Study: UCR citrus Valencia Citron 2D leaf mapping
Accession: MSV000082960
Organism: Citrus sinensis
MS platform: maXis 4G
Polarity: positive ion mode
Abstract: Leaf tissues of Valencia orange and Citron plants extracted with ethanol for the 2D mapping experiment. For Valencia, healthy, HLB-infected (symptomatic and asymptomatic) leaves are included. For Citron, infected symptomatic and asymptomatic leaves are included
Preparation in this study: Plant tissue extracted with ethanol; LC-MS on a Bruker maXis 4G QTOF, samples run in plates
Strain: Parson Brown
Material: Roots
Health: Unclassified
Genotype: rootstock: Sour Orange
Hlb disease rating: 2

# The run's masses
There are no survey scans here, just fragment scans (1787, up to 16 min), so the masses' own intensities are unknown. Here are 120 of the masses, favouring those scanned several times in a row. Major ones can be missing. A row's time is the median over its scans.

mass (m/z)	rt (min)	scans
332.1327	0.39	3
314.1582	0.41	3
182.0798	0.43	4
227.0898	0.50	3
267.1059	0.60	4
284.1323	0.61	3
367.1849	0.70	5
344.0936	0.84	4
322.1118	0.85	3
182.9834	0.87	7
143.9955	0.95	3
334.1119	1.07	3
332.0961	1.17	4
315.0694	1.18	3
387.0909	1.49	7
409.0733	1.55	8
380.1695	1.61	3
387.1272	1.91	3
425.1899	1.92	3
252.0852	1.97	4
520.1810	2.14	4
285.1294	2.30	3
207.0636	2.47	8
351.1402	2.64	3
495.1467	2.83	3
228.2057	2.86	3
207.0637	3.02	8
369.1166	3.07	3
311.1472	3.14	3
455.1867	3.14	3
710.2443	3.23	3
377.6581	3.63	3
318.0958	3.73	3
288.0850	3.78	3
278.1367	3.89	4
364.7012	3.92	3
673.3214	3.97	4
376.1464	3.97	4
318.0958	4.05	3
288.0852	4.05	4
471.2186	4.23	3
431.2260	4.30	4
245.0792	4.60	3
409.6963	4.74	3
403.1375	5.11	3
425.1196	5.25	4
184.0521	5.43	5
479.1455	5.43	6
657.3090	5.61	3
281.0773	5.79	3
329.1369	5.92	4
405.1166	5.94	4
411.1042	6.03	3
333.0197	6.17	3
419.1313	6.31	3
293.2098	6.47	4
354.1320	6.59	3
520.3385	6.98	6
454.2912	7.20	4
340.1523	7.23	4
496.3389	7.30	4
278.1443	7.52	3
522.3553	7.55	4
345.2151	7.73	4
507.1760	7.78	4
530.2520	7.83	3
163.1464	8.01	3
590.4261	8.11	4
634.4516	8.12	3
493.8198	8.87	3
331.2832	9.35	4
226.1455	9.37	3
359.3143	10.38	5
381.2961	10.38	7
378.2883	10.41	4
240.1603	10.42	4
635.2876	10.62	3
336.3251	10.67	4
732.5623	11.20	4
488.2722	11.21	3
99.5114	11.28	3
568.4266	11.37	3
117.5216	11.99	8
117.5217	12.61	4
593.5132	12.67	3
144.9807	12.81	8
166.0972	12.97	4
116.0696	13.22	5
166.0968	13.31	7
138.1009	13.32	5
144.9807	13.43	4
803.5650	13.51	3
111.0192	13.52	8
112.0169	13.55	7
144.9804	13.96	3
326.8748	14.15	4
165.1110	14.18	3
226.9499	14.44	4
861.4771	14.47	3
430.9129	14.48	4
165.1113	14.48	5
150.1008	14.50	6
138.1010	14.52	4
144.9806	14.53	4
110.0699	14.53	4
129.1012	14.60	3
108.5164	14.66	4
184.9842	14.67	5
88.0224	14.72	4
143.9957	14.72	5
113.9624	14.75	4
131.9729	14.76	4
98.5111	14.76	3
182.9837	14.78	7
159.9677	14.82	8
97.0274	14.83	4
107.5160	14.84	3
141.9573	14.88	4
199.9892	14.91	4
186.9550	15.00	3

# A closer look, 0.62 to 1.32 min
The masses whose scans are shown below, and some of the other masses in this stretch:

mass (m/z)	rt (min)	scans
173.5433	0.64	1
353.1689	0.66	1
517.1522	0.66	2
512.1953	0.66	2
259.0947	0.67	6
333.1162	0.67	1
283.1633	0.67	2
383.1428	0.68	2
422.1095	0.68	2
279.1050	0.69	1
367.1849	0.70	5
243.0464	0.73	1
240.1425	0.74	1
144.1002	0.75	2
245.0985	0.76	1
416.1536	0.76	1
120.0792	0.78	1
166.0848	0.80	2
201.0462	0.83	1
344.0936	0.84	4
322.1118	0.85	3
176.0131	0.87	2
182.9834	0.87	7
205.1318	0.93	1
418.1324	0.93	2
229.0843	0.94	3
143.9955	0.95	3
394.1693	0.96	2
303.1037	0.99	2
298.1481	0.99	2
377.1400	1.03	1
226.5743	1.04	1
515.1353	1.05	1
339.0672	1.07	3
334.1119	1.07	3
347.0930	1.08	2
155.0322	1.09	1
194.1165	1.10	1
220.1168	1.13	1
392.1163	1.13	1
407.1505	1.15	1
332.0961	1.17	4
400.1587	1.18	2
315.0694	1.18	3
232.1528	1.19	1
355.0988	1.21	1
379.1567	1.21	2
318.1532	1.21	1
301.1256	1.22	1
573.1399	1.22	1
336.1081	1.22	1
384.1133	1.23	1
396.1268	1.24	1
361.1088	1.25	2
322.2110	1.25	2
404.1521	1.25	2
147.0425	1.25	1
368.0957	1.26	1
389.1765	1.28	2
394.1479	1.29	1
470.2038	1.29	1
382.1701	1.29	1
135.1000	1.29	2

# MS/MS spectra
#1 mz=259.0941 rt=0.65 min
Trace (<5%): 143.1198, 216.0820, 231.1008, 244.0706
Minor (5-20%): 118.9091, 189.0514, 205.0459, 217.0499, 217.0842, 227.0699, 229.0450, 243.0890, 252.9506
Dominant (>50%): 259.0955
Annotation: Ion formula C15H15O4+; adduct and structure open. A better scan would help confirm this.

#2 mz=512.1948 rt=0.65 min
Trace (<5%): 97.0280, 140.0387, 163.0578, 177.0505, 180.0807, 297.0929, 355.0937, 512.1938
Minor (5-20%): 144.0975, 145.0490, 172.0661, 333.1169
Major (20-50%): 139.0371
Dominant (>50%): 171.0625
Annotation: C20H34NO14+; most likely C20H30O14 as [M+NH4]+. No structure assigned.
Assigned peaks: 139.0371: C7H7O3+; 145.0490: C6H9O4+; 171.0625: C8H11O4+; 180.0807: C13H10N+; 333.1169: C14H21O9+ (loss of C6H13NO5); 512.1938: precursor

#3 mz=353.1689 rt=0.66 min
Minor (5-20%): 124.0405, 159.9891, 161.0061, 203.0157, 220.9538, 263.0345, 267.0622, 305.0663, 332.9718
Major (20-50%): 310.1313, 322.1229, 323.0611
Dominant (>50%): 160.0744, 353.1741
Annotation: Neutral losses: CH5N to 322.1229.

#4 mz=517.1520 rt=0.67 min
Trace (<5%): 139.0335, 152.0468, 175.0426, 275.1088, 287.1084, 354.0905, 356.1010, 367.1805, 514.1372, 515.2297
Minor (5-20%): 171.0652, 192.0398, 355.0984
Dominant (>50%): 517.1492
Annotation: Appears at about the same time as scan 2, and the two masses fit one molecule, C20H30O14, as [M+NH4]+ there and [M+Na]+ here. So this ion is probably C20H30NaO14+.
Assigned peaks: 171.0652: C8H11O4+; 517.1492: precursor

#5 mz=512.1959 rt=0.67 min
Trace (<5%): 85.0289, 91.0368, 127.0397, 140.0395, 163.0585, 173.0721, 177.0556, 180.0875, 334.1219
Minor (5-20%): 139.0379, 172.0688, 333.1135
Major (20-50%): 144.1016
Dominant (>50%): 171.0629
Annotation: Ion formula C20H34NO14+; adduct and structure open.
Assigned peaks: 139.0379: C7H7O3+; 163.0585: C6H11O5+; 171.0629: C8H11O4+; 333.1135: C14H21O9+ (loss of C6H13NO5)

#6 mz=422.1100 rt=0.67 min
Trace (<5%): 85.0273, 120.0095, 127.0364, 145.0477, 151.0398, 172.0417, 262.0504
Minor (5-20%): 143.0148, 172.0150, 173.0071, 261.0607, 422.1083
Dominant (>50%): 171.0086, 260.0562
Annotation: C16H24NO10S+; most likely C16H23NO10S as [M+H]+. No structure assigned.
Assigned peaks: 143.0148: C6H7O2S+; 171.0086: C7H7O3S+; 172.0417: C7H10NO2S+; 173.0071: C6H5O6+; 260.0562: C10H14NO5S+ (loss of C6H10O5); 422.1083: precursor

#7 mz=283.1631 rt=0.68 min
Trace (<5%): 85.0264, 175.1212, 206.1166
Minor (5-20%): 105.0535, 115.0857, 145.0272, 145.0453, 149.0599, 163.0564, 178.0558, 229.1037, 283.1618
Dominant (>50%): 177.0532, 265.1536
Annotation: C14H23N2O4+; most likely C14H22N2O4 as [M+H]+. No structure assigned.
Assigned peaks: 85.0264: C4H5O2+ (loss of C10H18N2O2); 105.0535: C4H9O3+ (loss of C10H14N2O); 115.0857: C5H11N2O+ (loss of C9H12O3); 145.0272: C9H5O2+; 149.0599: C9H9O2+ (loss of C5H14N2O2); 175.1212: C11H15N2+ (loss of C3H8O4); 206.1166: C12H16NO2+ (loss of C2H7NO2); 265.1536: C14H21N2O3+ (loss of H2O); 283.1618: precursor
Ranked candidates for C14H22N2O4 [M+H]+: COc1cc(C(O)CC(=O)NCCCCN)ccc1O (in silico): 0.19; COC1=CC(O)(CCC(=O)NCCCCN)C=CC1=O (in silico): 0.03; none of these: 0.78

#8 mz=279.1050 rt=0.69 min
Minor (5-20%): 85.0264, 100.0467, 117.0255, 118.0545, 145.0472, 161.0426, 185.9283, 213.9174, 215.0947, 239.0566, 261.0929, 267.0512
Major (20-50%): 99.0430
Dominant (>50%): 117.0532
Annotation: C11H19O8+; most likely C11H18O8 as [M+H]+. No structure assigned. A better scan would help confirm this.
Assigned peaks: 85.0264: C4H5O2+ (loss of C7H14O6); 99.0430: C5H7O2+ (loss of C6H12O6); 117.0532: C5H9O3+ (loss of C6H10O5); 145.0472: C6H9O4+ (loss of C5H10O4); 161.0426: C6H9O5+ (loss of C5H10O3); 261.0929: C11H17O7+ (loss of H2O)

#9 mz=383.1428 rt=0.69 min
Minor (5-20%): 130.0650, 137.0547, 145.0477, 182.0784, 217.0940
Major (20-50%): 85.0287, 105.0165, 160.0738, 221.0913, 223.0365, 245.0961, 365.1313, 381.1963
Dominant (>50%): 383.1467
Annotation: Formula candidates: C17H23N2O8+ 0.30. Neutral losses: H2O to 365.1313. Fragments with one fitting formula: 130.0650 C9H8N+, 105.0165 C3H5O4+, 85.0287 C4H5O2+.

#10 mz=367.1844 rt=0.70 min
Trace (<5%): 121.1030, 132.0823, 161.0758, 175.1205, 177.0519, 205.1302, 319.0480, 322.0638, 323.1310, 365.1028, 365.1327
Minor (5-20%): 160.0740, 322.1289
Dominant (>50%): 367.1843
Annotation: Best ion formula, uncertain: C18H27N2O6+. A better scan would help confirm this.
Assigned peaks: 160.0740: C10H10NO+; 175.1205: C11H15N2+ (loss of C7H12O6); 177.0519: C10H9O3+ (loss of C8H18N2O3); 205.1302: C12H17N2O+ (loss of C6H10O5); 367.1843: precursor
Ranked candidates for C18H26N2O6 [M+H]+: CN(C)CCc1c[nH]c2ccc(OC3OC(CO)C(O)C(O)C3O)cc12: 0.10; none of these: 0.90

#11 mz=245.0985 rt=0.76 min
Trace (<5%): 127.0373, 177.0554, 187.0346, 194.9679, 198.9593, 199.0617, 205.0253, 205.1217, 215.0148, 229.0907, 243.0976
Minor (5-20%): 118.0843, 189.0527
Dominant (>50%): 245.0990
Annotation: No annotation.

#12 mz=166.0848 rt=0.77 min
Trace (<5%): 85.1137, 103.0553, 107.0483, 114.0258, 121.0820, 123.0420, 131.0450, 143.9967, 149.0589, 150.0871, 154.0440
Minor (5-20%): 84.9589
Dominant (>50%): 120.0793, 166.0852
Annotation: Putatively Phenylalanine (C9H11NO2, [M+H]+): C(N)(Cc1ccccc1)C(=O)O No standard was run, so an isomer is possible. Belongs to Organic acids and derivatives / Carboxylic acids and derivatives.
Assigned peaks: 107.0483: C7H7O+ (loss of C2H5NO); 120.0793: C8H10N+ (loss of CH2O2); 149.0589: C9H9O2+ (loss of NH3); 166.0852: precursor

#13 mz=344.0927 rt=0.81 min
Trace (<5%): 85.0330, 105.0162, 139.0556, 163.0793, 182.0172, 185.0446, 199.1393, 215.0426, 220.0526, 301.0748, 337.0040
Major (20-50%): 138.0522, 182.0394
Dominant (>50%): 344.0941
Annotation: Neutral losses: C6H10O5 to 182.0394. Fragments with one fitting formula: 105.0162 C3H5O4+.

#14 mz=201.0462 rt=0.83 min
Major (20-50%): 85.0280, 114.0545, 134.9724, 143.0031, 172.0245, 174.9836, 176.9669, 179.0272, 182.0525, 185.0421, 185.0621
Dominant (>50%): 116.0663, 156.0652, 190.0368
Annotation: No confident match or formula.

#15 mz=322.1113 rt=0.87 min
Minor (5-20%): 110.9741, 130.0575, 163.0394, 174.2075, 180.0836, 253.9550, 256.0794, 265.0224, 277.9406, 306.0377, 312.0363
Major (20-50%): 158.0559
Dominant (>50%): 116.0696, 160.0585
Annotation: Neutral losses: C6H10O5 to 160.0585. Fragments with one fitting formula: 116.0696 C5H10NO2+.

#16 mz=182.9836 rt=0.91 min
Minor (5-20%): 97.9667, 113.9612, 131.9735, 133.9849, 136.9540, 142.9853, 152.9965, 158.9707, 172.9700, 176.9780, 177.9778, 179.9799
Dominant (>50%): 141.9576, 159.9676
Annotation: Reads as inorganic or metal-containing ion. A better scan would help confirm this.

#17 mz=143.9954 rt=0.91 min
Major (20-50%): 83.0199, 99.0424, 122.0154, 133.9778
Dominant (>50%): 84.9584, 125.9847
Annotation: Reads as inorganic or metal-containing ion.

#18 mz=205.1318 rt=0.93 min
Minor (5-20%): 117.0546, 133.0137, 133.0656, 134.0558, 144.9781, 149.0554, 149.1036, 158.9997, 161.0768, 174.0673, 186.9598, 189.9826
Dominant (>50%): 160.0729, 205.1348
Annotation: Neutral losses: C2H7N to 160.0729.

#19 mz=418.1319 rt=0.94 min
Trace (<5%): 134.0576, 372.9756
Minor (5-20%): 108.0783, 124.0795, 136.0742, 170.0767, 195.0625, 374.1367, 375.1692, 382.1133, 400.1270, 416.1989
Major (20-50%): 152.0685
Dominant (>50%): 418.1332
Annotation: Tentatively Cc1ncc(COC2OC(COC(=O)CC(=O)O)C(O)C(O)C2O)c(CO)c1O or a related isomer (C17H23NO11, [M+H]+). A better scan would help confirm this.
Assigned peaks: 108.0783: C7H10N+; 134.0576: C8H8NO+; 136.0742: C8H10NO+; 152.0685: C8H10NO2+; 195.0625: C10H11O4+; 382.1133: C17H20NO9+ (loss of 2 H2O); 418.1332: precursor

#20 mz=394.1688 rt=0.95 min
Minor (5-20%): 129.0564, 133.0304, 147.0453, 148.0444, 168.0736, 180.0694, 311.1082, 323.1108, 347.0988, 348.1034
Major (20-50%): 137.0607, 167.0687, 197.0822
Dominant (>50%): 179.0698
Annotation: Best ion formula, uncertain: C16H28NO10+.
Assigned peaks: 167.0687: C9H11O3+; 179.0698: C10H11O3+; 311.1082: C15H19O7+; 323.1108: C16H19O7+

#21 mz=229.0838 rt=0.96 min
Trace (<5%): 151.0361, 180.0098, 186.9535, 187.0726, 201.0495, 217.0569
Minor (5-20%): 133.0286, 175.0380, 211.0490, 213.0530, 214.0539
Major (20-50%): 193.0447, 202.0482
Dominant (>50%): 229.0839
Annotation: Ion formula C14H13O3+; adduct and structure open. A better scan would help confirm this.

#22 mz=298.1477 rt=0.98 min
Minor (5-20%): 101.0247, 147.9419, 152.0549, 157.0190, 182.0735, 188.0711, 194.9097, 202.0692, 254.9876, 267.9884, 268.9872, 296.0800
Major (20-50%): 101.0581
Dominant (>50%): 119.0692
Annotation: Formula candidates: C15H24NO3S+ 0.31. Fragments with one fitting formula: 119.0692 C5H11O3+.

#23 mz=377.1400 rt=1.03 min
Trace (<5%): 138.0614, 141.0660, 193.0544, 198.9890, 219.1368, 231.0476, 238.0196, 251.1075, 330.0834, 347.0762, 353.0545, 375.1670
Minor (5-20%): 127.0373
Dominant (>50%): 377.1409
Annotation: Best ion formula, uncertain: C14H26NaO10+. Another ion of the same compound would help confirm this.

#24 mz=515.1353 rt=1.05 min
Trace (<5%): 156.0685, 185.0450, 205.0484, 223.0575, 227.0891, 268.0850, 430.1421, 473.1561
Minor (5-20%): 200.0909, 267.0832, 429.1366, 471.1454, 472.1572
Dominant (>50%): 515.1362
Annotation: Not annotated.

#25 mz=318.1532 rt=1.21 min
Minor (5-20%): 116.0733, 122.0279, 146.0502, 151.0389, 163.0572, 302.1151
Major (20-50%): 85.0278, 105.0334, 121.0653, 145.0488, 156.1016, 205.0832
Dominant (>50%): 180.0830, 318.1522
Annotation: Best ion formula, uncertain: C14H24NO7+.

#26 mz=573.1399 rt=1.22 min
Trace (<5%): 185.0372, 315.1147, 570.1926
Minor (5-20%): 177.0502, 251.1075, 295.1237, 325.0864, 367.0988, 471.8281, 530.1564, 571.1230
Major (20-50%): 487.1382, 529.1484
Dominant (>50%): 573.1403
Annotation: Neutral losses: CO2 to 529.1484, C3H2O3 to 487.1382.

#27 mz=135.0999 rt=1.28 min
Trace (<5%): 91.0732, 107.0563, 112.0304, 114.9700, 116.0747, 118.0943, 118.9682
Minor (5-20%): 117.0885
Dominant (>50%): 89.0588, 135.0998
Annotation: Neutral losses: H2O to 117.0885. Fragments with one fitting formula: 89.0588 C4H9O2+.

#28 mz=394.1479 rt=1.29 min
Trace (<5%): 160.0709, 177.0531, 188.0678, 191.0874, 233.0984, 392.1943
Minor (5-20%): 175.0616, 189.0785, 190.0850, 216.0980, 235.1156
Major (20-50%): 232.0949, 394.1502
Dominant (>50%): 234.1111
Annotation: C19H24NO8+; most likely C19H23NO8 as [M+H]+. No structure assigned.
Assigned peaks: 177.0531: C10H9O3+; 190.0850: C11H12NO2+; 232.0949: C13H14NO3+ (loss of C6H10O5); 234.1111: C13H16NO3+ (loss of C6H8O5); 394.1502: precursor

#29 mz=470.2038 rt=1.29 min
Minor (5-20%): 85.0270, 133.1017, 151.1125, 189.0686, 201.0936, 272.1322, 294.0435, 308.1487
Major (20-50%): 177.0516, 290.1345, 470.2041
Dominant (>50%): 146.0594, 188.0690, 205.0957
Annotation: Neutral losses: C6H10O5 to 308.1487.

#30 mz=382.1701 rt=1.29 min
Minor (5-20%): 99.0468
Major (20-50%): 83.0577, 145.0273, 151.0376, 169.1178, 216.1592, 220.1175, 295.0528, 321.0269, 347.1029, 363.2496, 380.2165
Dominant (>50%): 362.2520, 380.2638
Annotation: Ion formula C15H28NO10+; adduct and structure open. A better scan would help confirm this. Some main peaks are unassigned, so the spectrum may be mixed.

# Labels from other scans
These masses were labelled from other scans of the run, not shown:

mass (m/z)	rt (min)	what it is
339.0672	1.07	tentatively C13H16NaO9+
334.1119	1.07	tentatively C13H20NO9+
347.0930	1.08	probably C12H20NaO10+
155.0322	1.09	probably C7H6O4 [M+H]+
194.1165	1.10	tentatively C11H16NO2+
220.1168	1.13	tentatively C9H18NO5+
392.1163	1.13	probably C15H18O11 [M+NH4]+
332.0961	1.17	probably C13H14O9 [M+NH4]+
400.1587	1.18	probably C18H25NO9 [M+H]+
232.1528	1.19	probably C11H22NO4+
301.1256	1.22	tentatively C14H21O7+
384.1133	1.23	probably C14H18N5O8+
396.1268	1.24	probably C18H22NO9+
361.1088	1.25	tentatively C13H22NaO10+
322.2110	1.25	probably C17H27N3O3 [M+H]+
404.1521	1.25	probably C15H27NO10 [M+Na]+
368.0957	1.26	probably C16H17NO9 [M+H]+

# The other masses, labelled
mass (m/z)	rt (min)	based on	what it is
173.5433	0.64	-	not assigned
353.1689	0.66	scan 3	not assigned
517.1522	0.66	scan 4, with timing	probably [M+Na]+ of the molecule that gives 512.1953 (C20H30O14)
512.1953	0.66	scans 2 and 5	probably C20H30O14 [M+NH4]+
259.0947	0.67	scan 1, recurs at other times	probably C15H15O4+ (perhaps background, or a peak's tail)
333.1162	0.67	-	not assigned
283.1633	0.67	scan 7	probably C14H22N2O4 [M+H]+
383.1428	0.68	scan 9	not assigned
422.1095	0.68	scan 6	probably C16H23NO10S [M+H]+
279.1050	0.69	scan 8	probably C11H18O8 [M+H]+
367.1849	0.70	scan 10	tentatively C18H27N2O6+
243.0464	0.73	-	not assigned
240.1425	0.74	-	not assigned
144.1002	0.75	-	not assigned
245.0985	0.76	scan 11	not assigned
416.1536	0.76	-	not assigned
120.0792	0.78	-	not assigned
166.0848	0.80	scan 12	putatively Phenylalanine, C9H11NO2 [M+H]+
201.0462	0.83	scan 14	not assigned
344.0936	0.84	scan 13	not assigned
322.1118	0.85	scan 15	not assigned
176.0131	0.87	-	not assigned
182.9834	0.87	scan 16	probably an inorganic or metal-containing ion
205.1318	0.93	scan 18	not assigned
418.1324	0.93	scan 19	tentatively Cc1ncc(COC2OC(COC(=O)CC(=O)O)C(O)C(O)C2O)c(CO)c1O or an isomer, C17H23NO11 [M+H]+
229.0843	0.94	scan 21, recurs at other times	probably C14H13O3+ (perhaps background, or a peak's tail)
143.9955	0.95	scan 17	probably an inorganic or metal-containing ion
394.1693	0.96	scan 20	tentatively C16H28NO10+
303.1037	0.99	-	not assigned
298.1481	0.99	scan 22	not assigned
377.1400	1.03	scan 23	tentatively C14H26NaO10+
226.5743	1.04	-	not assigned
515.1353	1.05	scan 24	not assigned
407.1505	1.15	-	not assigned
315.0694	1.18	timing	probably [M+H]+ of the molecule that gives 332.0961 (C13H14O9)
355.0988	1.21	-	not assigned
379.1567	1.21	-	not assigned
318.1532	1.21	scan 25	tentatively C14H24NO7+
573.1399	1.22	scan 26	not assigned
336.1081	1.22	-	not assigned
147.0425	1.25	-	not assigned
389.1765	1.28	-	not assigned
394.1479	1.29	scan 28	probably C19H23NO8 [M+H]+
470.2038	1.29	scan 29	not assigned
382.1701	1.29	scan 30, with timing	probably [M+H]+ of the molecule that gives 404.1521 (C15H27NO10)
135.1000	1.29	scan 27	not assigned

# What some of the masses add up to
- At 0.66 min, 2 masses probably come from one molecule, C20H30O14: 512.1953 [M+NH4]+ and 517.1522 [M+Na]+.
- At 1.17 min, 2 masses probably come from one molecule, C13H14O9: 332.0961 [M+NH4]+ and 315.0694 [M+H]+.
- At 1.25 min, 2 masses probably come from one molecule, C15H27NO10: 404.1521 [M+Na]+ and 382.1701 [M+H]+.